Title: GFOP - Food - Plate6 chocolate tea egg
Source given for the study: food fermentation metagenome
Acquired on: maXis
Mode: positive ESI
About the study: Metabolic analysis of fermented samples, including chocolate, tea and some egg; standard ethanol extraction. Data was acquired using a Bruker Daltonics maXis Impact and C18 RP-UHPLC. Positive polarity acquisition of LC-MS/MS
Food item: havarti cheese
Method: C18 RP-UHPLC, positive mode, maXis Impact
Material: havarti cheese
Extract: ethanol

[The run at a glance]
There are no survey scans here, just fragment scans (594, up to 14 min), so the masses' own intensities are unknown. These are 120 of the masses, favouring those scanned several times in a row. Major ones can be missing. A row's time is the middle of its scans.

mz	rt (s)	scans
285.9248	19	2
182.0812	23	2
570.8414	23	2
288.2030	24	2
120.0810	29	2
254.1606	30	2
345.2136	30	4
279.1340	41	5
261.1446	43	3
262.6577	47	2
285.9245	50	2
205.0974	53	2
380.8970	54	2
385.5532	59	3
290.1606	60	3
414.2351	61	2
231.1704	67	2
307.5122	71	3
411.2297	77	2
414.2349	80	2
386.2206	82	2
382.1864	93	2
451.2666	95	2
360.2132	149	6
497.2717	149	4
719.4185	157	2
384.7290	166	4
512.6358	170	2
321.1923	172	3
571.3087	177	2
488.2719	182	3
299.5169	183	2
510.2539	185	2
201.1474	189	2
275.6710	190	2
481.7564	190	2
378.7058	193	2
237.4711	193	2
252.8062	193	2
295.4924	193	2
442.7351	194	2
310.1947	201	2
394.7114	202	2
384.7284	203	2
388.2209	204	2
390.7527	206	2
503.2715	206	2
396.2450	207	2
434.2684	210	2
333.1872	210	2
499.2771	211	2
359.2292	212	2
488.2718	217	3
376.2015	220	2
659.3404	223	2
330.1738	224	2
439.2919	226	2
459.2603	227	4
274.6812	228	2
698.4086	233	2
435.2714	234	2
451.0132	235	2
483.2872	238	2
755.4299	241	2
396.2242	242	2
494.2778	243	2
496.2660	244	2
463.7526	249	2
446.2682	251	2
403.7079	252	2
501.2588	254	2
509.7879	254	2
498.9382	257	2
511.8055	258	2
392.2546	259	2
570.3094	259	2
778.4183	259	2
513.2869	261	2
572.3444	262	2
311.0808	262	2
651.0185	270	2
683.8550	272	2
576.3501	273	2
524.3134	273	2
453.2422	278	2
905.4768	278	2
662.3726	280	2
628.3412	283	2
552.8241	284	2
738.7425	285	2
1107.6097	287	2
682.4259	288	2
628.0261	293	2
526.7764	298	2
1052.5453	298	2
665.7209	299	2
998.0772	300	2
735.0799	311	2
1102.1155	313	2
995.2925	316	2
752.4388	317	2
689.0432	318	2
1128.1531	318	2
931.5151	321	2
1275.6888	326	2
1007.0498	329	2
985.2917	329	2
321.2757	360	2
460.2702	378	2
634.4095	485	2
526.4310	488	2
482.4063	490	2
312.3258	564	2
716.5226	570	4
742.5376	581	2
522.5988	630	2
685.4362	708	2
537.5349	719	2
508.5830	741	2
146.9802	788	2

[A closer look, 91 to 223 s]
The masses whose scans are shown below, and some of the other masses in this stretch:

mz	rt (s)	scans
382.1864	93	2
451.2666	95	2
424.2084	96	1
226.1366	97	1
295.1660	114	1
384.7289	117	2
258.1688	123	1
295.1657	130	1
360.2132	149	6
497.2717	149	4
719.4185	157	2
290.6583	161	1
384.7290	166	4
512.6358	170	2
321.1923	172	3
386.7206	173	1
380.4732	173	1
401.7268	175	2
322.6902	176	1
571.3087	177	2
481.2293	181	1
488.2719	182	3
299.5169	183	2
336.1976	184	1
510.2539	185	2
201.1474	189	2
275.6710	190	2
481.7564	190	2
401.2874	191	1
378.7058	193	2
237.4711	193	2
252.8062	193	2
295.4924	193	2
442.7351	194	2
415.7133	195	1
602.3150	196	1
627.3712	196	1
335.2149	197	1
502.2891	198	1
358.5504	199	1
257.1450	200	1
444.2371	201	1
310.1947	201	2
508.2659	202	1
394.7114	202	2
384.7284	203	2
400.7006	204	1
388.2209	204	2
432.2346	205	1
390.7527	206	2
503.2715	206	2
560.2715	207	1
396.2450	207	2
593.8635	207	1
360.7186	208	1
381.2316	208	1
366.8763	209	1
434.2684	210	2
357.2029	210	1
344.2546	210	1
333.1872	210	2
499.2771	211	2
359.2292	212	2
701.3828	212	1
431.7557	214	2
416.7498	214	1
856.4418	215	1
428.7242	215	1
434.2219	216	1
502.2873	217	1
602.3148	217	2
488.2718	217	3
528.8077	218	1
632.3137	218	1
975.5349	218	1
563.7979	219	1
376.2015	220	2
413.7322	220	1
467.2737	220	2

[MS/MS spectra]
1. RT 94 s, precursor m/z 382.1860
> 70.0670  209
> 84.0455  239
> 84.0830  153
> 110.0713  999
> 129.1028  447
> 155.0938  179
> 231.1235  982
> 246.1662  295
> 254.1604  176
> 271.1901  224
Fragments with one fitting formula: 129.1028 C6H13N2O+, 110.0713 C5H8N3+. Often a marker: 110.0713 (histidine immonium); isomers are possible.

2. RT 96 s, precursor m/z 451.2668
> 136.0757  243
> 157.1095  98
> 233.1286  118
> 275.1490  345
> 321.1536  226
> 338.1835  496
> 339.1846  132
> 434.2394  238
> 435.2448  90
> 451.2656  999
Tentatively Arg-Tyr-Ile, CCC(C)C(NC(=O)C(Cc1ccc(O)cc1)NC(=O)C(N)CCCN=C(N)N)C(=O)O or a related isomer (C21H34N6O5, [M+H]+). (p = 0.52). Likely class: Polypeptides.
Peaks:
  m/z 136.0757 C8H10NO+
  m/z 233.1286 C13H17N2O2+
  m/z 338.1835 C15H24N5O4+
  m/z 434.2394 C21H32N5O5+ (loss of NH3)
  m/z 451.2656 C21H35N6O5+ precursor

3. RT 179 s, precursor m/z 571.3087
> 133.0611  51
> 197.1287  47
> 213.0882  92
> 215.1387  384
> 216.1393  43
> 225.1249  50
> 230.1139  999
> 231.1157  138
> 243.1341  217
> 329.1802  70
Ion C25H43N6O9+, likely [M+H]+ of C25H42N6O9; structure open. (p = 0.99). Likely class: Polypeptides.
Ranked candidates for C25H42N6O9 [M+H]+:
  CCC(C)C(NC(=O)C(N)CCC(=O)O)C(=O)NC(C(=O)N1CCCC1C(=O)NC(CC(N)=O)C(=O)O)C(C)C 0.49
  not listed 0.51
Peaks:
  m/z 133.0611 C4H9N2O3+
  m/z 197.1287 C10H17N2O2+
  m/z 213.0882 C10H9N6+
  m/z 215.1387 C10H19N2O3+
  m/z 230.1139 C9H16N3O4+
  m/z 243.1341 C11H19N2O4+
  m/z 329.1802 C13H29O9+

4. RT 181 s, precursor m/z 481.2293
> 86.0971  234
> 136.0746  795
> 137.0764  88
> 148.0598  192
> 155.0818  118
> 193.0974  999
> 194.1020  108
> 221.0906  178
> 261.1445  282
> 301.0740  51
Ion C22H33N4O8+, likely [M+H]+ of C22H32N4O8; structure open. (p = 0.95). Likely class: Polypeptides.
Ranked candidates for C22H32N4O8 [M+H]+:
  CC(C)CC(NC(=O)C(Cc1ccc(O)cc1)NC(=O)CN)C(=O)NC(CCC(=O)O)C(=O)O (in silico) 0.17
  not listed 0.83
Peaks:
  m/z 86.0971 C5H12N+
  m/z 136.0746 C6H8N4+•
  m/z 148.0598 C5H10NO4+
  m/z 155.0818 C7H11N2O2+
  m/z 193.0974 C10H13N2O2+
  m/z 261.1445 C11H21N2O5+

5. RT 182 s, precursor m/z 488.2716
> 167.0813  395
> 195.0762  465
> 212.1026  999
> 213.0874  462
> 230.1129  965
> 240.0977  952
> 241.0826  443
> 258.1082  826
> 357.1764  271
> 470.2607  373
Ion C21H38N5O8+, likely [M+H]+ of C21H37N5O8; structure open. (p = 0.98).
Ranked candidates for C21H37N5O8 [M+H]+:
  CC(C)CC(NC(=O)C(NC(=O)C(CCC(=O)O)NC(=O)C(N)CCC(N)=O)C(C)C)C(=O)O (in silico) 0.08
  CCC(C)C(NC(=O)C(NC(=O)C(CCC(=O)O)NC(=O)C(N)CCC(N)=O)C(C)C)C(=O)O (in silico) 0.05
  not listed 0.87
Peaks:
  m/z 167.0813 C8H11N2O2+
  m/z 195.0762 C9H11N2O3+
  m/z 212.1026 C9H14N3O3+
  m/z 213.0874 C9H13N2O4+
  m/z 230.1129 C9H16N3O4+
  m/z 240.0977 C10H14N3O4+
  m/z 241.0826 C10H13N2O5+
  m/z 258.1082 C10H16N3O5+
  m/z 357.1764 C15H25N4O6+
  m/z 470.2607 C21H36N5O7+ (loss of H2O)

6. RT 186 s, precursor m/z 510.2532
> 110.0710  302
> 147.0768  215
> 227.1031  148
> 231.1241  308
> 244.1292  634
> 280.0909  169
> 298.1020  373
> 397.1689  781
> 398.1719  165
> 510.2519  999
Comes out with scan 5, and together they fit one molecule, C21H37N5O8, as [M+H]+ there and [M+Na]+ here. The ion is then C21H37N5NaO8+.
Peaks:
  m/z 110.0710 C5H8N3+
  m/z 147.0768 C5H11N2O3+
  m/z 227.1031 C10H15N2O4+
  m/z 231.1241 C12H15N4O+
  m/z 244.1292 C10H18N3O4+
  m/z 280.0909 C10H15N3NaO5+
  m/z 298.1020 C10H17N3NaO6+
  m/z 397.1689 C15H26N4NaO7+
  m/z 510.2519 C21H37N5NaO8+ precursor

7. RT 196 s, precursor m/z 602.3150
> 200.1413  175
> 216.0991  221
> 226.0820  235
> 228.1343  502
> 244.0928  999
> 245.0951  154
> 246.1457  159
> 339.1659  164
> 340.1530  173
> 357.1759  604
Ion C25H44N7O10+, likely [M+H]+ of C25H43N7O10; structure open. (p = 0.98). Likely class: Carboxylic acids and derivatives.
Peaks:
  m/z 216.0991 C9H10N7+
  m/z 226.0820 C9H12N3O4+
  m/z 228.1343 C10H18N3O3+
  m/z 244.0928 C9H14N3O5+
  m/z 340.1530 C17H24O7+•

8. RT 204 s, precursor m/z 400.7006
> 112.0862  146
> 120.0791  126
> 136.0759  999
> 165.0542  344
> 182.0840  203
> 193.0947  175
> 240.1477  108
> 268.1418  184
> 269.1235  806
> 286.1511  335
Fragments with one fitting formula: 136.0759 C8H10NO+. Often a marker: 136.0759 (tyrosine immonium); isomers are possible.

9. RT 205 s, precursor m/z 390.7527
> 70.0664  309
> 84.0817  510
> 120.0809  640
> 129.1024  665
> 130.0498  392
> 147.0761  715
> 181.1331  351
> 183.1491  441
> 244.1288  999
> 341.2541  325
Fragments with one fitting formula: 147.0761 C5H11N2O3+, 130.0498 C5H8NO3+, 129.1024 C6H13N2O+, 120.0809 C8H10N+. Often a marker: 120.0809 (phenylalanine immonium); isomers are possible.

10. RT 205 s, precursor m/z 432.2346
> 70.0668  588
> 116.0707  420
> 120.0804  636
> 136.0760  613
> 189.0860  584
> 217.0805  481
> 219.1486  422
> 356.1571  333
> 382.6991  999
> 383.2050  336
Fragments with one fitting formula: 136.0760 C8H10NO+, 120.0804 C8H10N+, 116.0707 C5H10NO2+. Often a marker: 136.0760 (tyrosine immonium), 120.0804 (phenylalanine immonium); isomers are possible.

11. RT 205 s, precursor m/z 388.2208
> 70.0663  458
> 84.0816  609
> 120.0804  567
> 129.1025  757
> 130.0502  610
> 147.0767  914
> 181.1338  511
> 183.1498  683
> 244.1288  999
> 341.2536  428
Fragments with one fitting formula: 147.0767 C5H11N2O3+, 130.0502 C5H8NO3+, 129.1025 C6H13N2O+, 120.0804 C8H10N+. Often a marker: 120.0804 (phenylalanine immonium); isomers are possible.

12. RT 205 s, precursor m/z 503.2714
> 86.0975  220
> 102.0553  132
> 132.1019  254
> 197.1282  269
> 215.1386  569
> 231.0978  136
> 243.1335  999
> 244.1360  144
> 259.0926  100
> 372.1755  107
Tentatively CC(C)CC(N)C(=O)NC(CCC(=O)O)C(=O)NC(CCC(=O)O)C(=O)NC(CC(C)C)C(=O)O or a related isomer (C22H38N4O9, [M+H]+). (p = 0.52). Likely class: Polypeptides.
Ranked candidates for C22H38N4O9 [M+H]+:
  CC(C)CC(N)C(=O)NC(CCC(=O)O)C(=O)NC(CCC(=O)O)C(=O)NC(CC(C)C)C(=O)O 0.34
  not listed 0.66
Peaks:
  m/z 102.0553 C4H8NO2+
  m/z 132.1019 C6H14NO2+
  m/z 197.1282 C10H17N2O2+
  m/z 215.1386 C10H19N2O3+
  m/z 231.0978 C9H15N2O5+
  m/z 243.1335 C11H19N2O4+
  m/z 259.0926 C10H15N2O6+
  m/z 372.1755 C16H26N3O7+

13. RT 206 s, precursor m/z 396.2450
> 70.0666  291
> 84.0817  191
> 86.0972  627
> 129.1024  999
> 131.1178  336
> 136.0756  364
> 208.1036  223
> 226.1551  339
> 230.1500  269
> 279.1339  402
Fragments with one fitting formula: 136.0756 C8H10NO+, 131.1178 C6H15N2O+, 129.1024 C6H13N2O+, 86.0972 C5H12N+. Often a marker: 136.0756 (tyrosine immonium), 86.0972 (leucine or isoleucine immonium); isomers are possible.

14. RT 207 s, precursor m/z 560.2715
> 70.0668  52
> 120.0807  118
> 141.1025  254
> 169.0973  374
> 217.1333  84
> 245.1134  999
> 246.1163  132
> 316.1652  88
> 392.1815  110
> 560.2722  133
[M+H]+ of C27H37N5O8; probably CC(N)C(=O)N1CCCC1C(=O)NC(Cc1ccccc1)C(=O)N1CCCC1C(=O)NC(CCC(=O)O)C(=O)O or a near isomer. (p = 0.78). Likely class: Polypeptides.
Peaks:
  m/z 120.0807 C8H10N+
  m/z 141.1025 C7H13N2O+
  m/z 169.0973 C8H13N2O2+
  m/z 217.1333 C13H17N2O+
  m/z 245.1134 C10H17N2O5+
  m/z 316.1652 C17H22N3O3+
  m/z 392.1815 C19H26N3O6+
  m/z 560.2722 C27H38N5O8+ precursor

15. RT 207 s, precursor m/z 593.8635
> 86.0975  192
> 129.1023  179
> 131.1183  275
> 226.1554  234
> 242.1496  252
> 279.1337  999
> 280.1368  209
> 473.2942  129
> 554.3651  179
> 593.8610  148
Fragments with one fitting formula: 131.1183 C6H15N2O+, 129.1023 C6H13N2O+.

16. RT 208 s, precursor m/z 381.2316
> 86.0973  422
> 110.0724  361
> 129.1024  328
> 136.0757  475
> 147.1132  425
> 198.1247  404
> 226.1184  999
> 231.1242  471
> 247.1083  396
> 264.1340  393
Fragments with one fitting formula: 147.1132 C6H15N2O2+, 136.0757 C8H10NO+, 129.1024 C6H13N2O+. Often a marker: 136.0757 (tyrosine immonium); isomers are possible.

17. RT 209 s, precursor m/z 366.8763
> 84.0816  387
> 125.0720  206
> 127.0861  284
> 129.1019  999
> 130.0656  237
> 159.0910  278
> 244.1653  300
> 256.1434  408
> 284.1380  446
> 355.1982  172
Fragments with one fitting formula: 130.0656 C9H8N+. Often a marker: 130.0656 (indole methylene); isomers are possible.

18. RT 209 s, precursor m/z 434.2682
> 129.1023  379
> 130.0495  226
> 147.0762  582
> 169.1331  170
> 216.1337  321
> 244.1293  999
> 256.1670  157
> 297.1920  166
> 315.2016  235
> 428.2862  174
Fragments with one fitting formula: 147.0762 C5H11N2O3+, 130.0495 C5H8NO3+, 129.1023 C6H13N2O+.

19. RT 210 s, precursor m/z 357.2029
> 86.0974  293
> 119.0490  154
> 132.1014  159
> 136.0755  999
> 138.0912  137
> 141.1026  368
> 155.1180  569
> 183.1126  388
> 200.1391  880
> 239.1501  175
Fragments with one fitting formula: 155.1180 C8H15N2O+, 141.1026 C7H13N2O+. Formula candidates: C18H25N6O2+, score 0.09.

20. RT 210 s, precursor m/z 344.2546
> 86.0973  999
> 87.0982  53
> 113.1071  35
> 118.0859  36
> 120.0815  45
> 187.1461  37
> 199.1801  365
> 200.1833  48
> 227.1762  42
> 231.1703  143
Ion C17H34N3O4+, likely [M+H]+ of C17H33N3O4; structure open. (p = 0.96).
Ranked candidates for C17H33N3O4 [M+H]+:
  Leu-Leu-Val, CC(C)CC(N)C(=O)NC(CC(C)C)C(=O)NC(C(=O)O)C(C)C 0.05
  Ile-Leu-Val, CCC(C)C(N)C(=O)NC(CC(C)C)C(=O)NC(C(=O)O)C(C)C 0.03
  Leu-Ile-Val, CCC(C)C(NC(=O)C(N)CC(C)C)C(=O)NC(C(=O)O)C(C)C 0.03
  not listed 0.89
Peaks:
  m/z 86.0973 C5H12N+
  m/z 120.0815 C8H10N+
  m/z 199.1801 C11H23N2O+
  m/z 227.1762 C12H23N2O2+
  m/z 231.1703 C11H23N2O3+

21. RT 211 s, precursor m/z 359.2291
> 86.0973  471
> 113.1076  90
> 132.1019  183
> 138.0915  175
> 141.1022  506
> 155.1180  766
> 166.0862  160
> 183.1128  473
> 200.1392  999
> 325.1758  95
Ion C16H31N4O5+, likely [M+H]+ of C16H30N4O5; structure open. (p = 1.00). Likely class: Polypeptides.
Peaks:
  m/z 86.0973 C5H12N+
  m/z 113.1076 C6H13N2+
  m/z 132.1019 C6H14NO2+
  m/z 138.0915 C8H12NO+
  m/z 141.1022 C7H13N2O+
  m/z 155.1180 C8H15N2O+
  m/z 166.0862 C9H12NO2+
  m/z 183.1128 C9H15N2O2+
  m/z 200.1392 C9H18N3O2+

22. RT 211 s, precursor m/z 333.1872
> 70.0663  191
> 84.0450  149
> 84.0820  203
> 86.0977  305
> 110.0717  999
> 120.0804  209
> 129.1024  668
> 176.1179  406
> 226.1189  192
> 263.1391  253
Fragments with one fitting formula: 129.1024 C6H13N2O+, 120.0804 C8H10N+, 84.0450 C4H6NO+. Often a marker: 120.0804 (phenylalanine immonium); isomers are possible.

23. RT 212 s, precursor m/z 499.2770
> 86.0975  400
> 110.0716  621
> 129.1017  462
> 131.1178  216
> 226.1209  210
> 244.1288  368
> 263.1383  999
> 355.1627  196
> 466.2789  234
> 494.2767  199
Fragments with one fitting formula: 131.1178 C6H15N2O+, 110.0716 C5H8N3+. Often a marker: 110.0716 (histidine immonium); isomers are possible.

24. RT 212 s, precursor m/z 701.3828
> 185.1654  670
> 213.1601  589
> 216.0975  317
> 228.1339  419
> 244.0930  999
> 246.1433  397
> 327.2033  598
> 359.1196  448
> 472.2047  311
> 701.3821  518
Ion C30H53N8O11+, likely [M+H]+ of C30H52N8O11; structure open. (p = 0.98). Likely class: Carboxylic acids and derivatives.
Peaks:
  m/z 185.1654 C10H21N2O+
  m/z 213.1601 C11H21N2O2+
  m/z 216.0975 C8H14N3O4+
  m/z 228.1339 C10H18N3O3+
  m/z 244.0930 C9H14N3O5+
  m/z 472.2047 C19H30N5O9+
  m/z 701.3821 C30H53N8O11+ precursor

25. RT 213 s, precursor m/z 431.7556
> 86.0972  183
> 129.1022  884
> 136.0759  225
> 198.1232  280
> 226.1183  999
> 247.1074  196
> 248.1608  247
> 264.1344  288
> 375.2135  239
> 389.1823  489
Fragments with one fitting formula: 136.0759 C8H10NO+, 129.1022 C6H13N2O+, 86.0972 C5H12N+. Often a marker: 136.0759 (tyrosine immonium), 86.0972 (leucine or isoleucine immonium); isomers are possible.

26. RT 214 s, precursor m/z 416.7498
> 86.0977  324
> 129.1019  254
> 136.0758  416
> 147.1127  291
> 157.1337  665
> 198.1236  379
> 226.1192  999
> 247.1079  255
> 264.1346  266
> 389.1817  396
Fragments with one fitting formula: 157.1337 C8H17N2O+, 147.1127 C6H15N2O2+, 136.0758 C8H10NO+. Often a marker: 136.0758 (tyrosine immonium); isomers are possible.

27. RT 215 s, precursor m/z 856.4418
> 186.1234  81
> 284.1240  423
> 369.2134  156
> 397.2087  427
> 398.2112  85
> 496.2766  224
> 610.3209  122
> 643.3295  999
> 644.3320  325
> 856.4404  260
Ion C37H62N9O14+, likely [M+H]+ of C37H61N9O14; structure open. (p = 0.85). Likely class: Carboxylic acids and derivatives.
Ranked candidates for C37H61N9O14 [M+H]+:
  CCC(C)C(NC(=O)C(CCC(=O)O)NC(=O)CNC(=O)C1CCCN1C(=O)C(NC(=O)C(N)CC(N)=O)C(C)C)C(=O)NC(C(=O)NC(CCC(=O)O)C(=O)O)C(C)C (in silico) 0.07
  CC(C)CC(NC(=O)C(CCC(=O)O)NC(=O)CNC(=O)C1CCCN1C(=O)C(NC(=O)C(N)CC(N)=O)C(C)C)C(=O)NC(C(=O)NC(CCC(=O)O)C(=O)O)C(C)C (in silico) 0.04
  not listed 0.89
Peaks:
  m/z 186.1234 C8H16N3O2+
  m/z 284.1240 C12H18N3O5+
  m/z 643.3295 C28H47N6O11+
  m/z 856.4404 C37H62N9O14+ precursor

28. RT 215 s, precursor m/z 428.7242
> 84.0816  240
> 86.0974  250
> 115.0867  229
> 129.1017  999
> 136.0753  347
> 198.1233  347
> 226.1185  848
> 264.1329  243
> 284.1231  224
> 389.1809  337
Fragments with one fitting formula: 115.0867 C5H11N2O+.

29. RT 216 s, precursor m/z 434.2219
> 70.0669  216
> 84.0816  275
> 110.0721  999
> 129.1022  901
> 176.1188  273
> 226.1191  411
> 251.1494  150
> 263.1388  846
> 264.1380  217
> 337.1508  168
Fragments with one fitting formula: 129.1022 C6H13N2O+.

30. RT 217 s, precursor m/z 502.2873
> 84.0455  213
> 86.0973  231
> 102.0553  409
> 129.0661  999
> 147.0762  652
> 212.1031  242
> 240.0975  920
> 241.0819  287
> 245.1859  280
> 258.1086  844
Ion C22H40N5O8+, likely [M+H]+ of C22H39N5O8; structure open. (p = 0.96).
Peaks:
  m/z 86.0973 C5H12N+
  m/z 102.0553 C4H8NO2+
  m/z 129.0661 C5H9N2O2+
  m/z 147.0762 C5H11N2O3+
  m/z 212.1031 C9H14N3O3+
  m/z 240.0975 C10H14N3O4+
  m/z 241.0819 C10H13N2O5+
  m/z 245.1859 C12H25N2O3+
  m/z 258.1086 C10H16N3O5+

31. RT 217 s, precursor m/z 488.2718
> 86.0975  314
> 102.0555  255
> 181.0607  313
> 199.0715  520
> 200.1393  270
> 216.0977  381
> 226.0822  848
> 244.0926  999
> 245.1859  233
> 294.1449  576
Ion C21H38N5O8+, likely [M+H]+ of C21H37N5O8; structure open. (p = 1.00). Likely class: Polypeptides.
Ranked candidates for C21H37N5O8 [M+H]+:
  CC(C)CC(NC(=O)C(CC(C)C)NC(=O)C(CC(N)=O)NC(=O)C(N)CCC(=O)O)C(=O)O (in silico) 0.06
  CCC(C)C(NC(=O)C(CC(N)=O)NC(=O)C(N)CCC(=O)O)C(=O)NC(CC(C)C)C(=O)O (in silico) 0.05
  CCC(C)C(NC(=O)C(CC(C)C)NC(=O)C(CC(N)=O)NC(=O)C(N)CCC(=O)O)C(=O)O (in silico) 0.03
  not listed 0.86
Peaks:
  m/z 86.0975 C5H12N+
  m/z 102.0555 C4H8NO2+
  m/z 181.0607 C8H9N2O3+
  m/z 199.0715 C8H11N2O4+
  m/z 200.1393 C9H18N3O2+
  m/z 216.0977 C8H14N3O4+
  m/z 226.0822 C9H12N3O4+
  m/z 244.0926 C9H14N3O5+
  m/z 245.1859 C12H25N2O3+
  m/z 294.1449 C14H20N3O4+

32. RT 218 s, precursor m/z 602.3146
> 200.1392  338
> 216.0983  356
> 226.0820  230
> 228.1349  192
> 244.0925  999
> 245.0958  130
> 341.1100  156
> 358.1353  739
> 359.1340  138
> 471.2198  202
Tentatively CC(C)CC(NC(=O)C(CC(C)C)NC(=O)C(CC(N)=O)NC(=O)C(CCC(=O)O)NC(=O)C(N)CC(N)=O)C(=O)O or a related isomer (C25H43N7O10, [M+H]+). (p = 0.52).
Ranked candidates for C25H43N7O10 [M+H]+:
  CC(C)CC(NC(=O)C(CC(C)C)NC(=O)C(CC(N)=O)NC(=O)C(CCC(=O)O)NC(=O)C(N)CC(N)=O)C(=O)O 0.18
  CCC(C)C(NC(=O)C(CC(N)=O)NC(=O)C(CCC(=O)O)NC(=O)C(N)CC(N)=O)C(=O)NC(CC(C)C)C(=O)O (in silico) 0.03
  not listed 0.79
Peaks:
  m/z 200.1392 C9H18N3O2+
  m/z 216.0983 C8H14N3O4+
  m/z 226.0820 C9H12N3O4+
  m/z 228.1349 C10H18N3O3+
  m/z 244.0925 C9H14N3O5+
  m/z 341.1100 C13H17N4O7+
  m/z 358.1353 C13H20N5O7+
  m/z 359.1340 C16H23O9+
  m/z 471.2198 C19H31N6O8+

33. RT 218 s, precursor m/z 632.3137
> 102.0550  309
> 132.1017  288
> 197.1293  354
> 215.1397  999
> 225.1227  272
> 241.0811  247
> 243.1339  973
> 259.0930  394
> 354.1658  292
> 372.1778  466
Ion C27H46N5O12+, likely [M+H]+ of C27H45N5O12; structure open. (p = 0.98).
Peaks:
  m/z 102.0550 C4H8NO2+
  m/z 132.1017 C6H14NO2+
  m/z 197.1293 C10H17N2O2+
  m/z 215.1397 C10H19N2O3+
  m/z 225.1227 C11H17N2O3+
  m/z 243.1339 C11H19N2O4+
  m/z 259.0930 C10H15N2O6+
  m/z 354.1658 C16H24N3O6+
  m/z 372.1778 C16H26N3O7+

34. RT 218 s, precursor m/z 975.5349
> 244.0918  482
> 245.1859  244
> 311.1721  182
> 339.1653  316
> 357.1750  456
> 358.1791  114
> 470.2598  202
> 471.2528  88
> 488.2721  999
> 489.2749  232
Comes out with scan 31, and the two masses fit one molecule, C21H37N5O8, as [M+H]+ there and [2M+H]+ here. The ion is then C42H75N10O16+.
Peaks:
  m/z 244.0918 C7H12N6O4+•
  m/z 245.1859 C12H25N2O3+

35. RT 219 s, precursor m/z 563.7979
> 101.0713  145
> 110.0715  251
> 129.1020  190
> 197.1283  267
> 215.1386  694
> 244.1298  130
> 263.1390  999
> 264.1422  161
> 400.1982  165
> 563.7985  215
Fragments with one fitting formula: 110.0715 C5H8N3+, 101.0713 C4H9N2O+. Often a marker: 110.0715 (histidine immonium); isomers are possible.

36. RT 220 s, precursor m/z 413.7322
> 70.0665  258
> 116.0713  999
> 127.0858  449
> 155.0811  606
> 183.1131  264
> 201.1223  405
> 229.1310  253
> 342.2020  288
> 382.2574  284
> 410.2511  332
Fragments with one fitting formula: 116.0713 C5H10NO2+.

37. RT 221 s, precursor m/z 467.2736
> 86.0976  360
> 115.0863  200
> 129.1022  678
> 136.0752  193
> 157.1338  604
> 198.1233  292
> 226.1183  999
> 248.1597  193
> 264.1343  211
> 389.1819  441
Fragments with one fitting formula: 157.1338 C8H17N2O+, 129.1022 C6H13N2O+, 115.0863 C5H11N2O+.

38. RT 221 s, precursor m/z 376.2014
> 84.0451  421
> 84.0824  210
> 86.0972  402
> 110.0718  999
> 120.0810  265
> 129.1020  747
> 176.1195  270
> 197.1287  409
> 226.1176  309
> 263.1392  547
Fragments with one fitting formula: 120.0810 C8H10N+, 84.0451 C4H6NO+. Often a marker: 120.0810 (phenylalanine immonium), 84.0451 (glutamate or glutamine fragment); isomers are possible.

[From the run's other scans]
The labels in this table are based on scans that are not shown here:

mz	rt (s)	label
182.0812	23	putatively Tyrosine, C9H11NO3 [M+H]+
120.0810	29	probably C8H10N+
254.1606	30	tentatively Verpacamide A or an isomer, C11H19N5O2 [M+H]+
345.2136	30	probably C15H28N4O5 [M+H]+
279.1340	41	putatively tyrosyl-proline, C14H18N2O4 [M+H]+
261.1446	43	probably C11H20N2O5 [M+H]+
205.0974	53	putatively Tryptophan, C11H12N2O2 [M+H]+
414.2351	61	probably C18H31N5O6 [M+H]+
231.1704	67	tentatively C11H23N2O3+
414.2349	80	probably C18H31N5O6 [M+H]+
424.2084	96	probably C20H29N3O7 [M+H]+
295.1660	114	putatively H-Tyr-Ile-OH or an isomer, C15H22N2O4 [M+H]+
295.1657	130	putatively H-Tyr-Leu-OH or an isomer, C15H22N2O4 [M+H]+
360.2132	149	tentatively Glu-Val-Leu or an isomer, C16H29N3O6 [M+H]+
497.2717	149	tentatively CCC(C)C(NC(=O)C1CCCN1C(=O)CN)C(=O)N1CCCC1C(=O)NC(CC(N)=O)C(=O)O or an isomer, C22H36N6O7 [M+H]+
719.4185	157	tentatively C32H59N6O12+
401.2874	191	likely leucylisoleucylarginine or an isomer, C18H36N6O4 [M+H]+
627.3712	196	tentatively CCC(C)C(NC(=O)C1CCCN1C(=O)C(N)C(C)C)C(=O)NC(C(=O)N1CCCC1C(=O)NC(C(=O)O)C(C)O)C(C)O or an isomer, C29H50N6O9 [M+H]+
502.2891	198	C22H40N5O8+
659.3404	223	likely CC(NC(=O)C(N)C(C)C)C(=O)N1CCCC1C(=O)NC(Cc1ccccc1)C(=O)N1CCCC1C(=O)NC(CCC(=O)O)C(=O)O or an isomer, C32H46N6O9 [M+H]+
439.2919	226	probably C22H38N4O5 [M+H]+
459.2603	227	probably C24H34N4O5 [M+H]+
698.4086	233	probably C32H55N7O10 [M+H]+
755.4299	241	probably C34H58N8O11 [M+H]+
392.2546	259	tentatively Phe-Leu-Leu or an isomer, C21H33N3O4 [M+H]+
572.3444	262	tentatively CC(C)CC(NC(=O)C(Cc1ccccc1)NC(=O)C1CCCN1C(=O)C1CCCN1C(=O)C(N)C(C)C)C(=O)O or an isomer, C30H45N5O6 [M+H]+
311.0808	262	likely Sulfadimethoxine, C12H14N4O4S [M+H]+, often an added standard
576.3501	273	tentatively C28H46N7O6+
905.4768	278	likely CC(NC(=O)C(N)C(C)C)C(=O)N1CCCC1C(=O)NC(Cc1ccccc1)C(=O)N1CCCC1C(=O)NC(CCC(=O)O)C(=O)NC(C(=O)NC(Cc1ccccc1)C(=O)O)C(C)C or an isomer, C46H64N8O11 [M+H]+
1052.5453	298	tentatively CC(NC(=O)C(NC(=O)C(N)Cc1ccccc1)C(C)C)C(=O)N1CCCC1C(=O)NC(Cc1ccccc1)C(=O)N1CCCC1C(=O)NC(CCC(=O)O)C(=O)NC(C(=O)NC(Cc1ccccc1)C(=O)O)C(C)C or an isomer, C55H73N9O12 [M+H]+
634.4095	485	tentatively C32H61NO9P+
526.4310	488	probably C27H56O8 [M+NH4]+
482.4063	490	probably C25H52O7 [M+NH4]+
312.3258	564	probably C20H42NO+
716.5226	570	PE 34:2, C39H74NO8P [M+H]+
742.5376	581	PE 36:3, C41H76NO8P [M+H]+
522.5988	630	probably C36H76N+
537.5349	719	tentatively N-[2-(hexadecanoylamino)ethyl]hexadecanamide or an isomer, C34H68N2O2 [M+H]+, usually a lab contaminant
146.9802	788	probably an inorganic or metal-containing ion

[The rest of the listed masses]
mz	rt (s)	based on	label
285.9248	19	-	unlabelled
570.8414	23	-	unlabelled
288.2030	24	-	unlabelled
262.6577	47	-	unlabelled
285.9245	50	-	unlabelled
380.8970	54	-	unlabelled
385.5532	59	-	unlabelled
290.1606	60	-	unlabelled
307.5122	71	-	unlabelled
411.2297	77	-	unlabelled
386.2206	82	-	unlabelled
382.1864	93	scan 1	unlabelled
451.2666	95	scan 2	tentatively Arg-Tyr-Ile or an isomer, C21H34N6O5 [M+H]+
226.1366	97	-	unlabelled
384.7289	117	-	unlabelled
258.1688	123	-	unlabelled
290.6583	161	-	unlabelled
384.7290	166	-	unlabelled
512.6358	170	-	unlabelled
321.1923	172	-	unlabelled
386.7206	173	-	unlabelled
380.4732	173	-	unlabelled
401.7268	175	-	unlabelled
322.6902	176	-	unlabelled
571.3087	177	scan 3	probably C25H42N6O9 [M+H]+
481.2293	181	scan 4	probably C22H32N4O8 [M+H]+
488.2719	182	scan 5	probably C21H37N5O8 [M+H]+
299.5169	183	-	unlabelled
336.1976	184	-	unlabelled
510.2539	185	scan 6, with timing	probably [M+Na]+ of the molecule that gives 488.2719 (C21H37N5O8)
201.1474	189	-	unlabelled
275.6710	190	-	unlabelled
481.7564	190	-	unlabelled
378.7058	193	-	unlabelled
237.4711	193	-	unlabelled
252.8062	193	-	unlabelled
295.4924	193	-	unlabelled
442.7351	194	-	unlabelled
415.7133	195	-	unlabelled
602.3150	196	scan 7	probably C25H43N7O10 [M+H]+
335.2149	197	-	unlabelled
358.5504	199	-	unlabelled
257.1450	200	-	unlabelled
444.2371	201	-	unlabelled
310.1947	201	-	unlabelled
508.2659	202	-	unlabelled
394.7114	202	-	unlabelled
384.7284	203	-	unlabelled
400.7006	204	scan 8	unlabelled
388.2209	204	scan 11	unlabelled
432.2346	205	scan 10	unlabelled
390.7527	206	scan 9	unlabelled
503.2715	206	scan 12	tentatively CC(C)CC(N)C(=O)NC(CCC(=O)O)C(=O)NC(CCC(=O)O)C(=O)NC(CC(C)C)C(=O)O or an isomer, C22H38N4O9 [M+H]+
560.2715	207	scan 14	likely CC(N)C(=O)N1CCCC1C(=O)NC(Cc1ccccc1)C(=O)N1CCCC1C(=O)NC(CCC(=O)O)C(=O)O or an isomer, C27H37N5O8 [M+H]+
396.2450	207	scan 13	unlabelled
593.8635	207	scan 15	unlabelled
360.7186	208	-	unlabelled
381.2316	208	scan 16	unlabelled
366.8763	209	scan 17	unlabelled
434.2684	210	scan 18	unlabelled
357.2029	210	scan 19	unlabelled
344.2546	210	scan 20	probably C17H33N3O4 [M+H]+
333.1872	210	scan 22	unlabelled
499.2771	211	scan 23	unlabelled
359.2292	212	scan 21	probably C16H30N4O5 [M+H]+
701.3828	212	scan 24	probably C30H52N8O11 [M+H]+
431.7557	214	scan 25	unlabelled
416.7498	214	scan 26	unlabelled
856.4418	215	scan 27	probably C37H61N9O14 [M+H]+
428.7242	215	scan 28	unlabelled
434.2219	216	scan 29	unlabelled
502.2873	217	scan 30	probably C22H39N5O8 [M+H]+
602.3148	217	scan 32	tentatively CC(C)CC(NC(=O)C(CC(C)C)NC(=O)C(CC(N)=O)NC(=O)C(CCC(=O)O)NC(=O)C(N)CC(N)=O)C(=O)O or an isomer, C25H43N7O10 [M+H]+
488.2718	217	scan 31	probably C21H37N5O8 [M+H]+
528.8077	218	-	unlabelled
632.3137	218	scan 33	probably C27H45N5O12 [M+H]+
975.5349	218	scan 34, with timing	probably [2M+H]+ of the molecule that gives 488.2718 (C21H37N5O8)
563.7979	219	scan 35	unlabelled
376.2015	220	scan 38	unlabelled
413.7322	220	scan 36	unlabelled
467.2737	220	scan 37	unlabelled
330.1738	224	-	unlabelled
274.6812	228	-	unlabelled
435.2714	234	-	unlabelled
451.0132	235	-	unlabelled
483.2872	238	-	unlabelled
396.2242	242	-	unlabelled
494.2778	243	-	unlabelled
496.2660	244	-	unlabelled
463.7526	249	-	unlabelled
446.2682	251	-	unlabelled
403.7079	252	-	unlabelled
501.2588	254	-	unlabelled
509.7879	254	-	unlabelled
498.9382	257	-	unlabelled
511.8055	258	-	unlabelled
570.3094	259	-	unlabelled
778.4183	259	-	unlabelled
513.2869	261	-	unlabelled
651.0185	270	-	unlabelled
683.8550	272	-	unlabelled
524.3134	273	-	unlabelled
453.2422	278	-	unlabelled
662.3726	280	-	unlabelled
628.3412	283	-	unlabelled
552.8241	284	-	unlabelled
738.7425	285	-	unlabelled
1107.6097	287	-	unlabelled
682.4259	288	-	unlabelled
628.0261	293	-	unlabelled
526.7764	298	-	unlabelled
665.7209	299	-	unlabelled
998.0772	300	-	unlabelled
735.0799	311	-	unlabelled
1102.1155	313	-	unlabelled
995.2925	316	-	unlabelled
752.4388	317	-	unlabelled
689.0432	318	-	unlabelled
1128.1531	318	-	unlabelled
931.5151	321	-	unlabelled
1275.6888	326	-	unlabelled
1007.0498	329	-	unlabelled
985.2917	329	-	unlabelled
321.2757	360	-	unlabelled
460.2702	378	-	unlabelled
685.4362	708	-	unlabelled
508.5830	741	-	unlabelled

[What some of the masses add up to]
- At 182 s, 2 masses probably come from one molecule, C21H37N5O8: 488.2719 [M+H]+ and 510.2539 [M+Na]+.
- At 217 s, 2 masses probably come from one molecule, C21H37N5O8: 488.2718 [M+H]+ and 975.5349 [2M+H]+.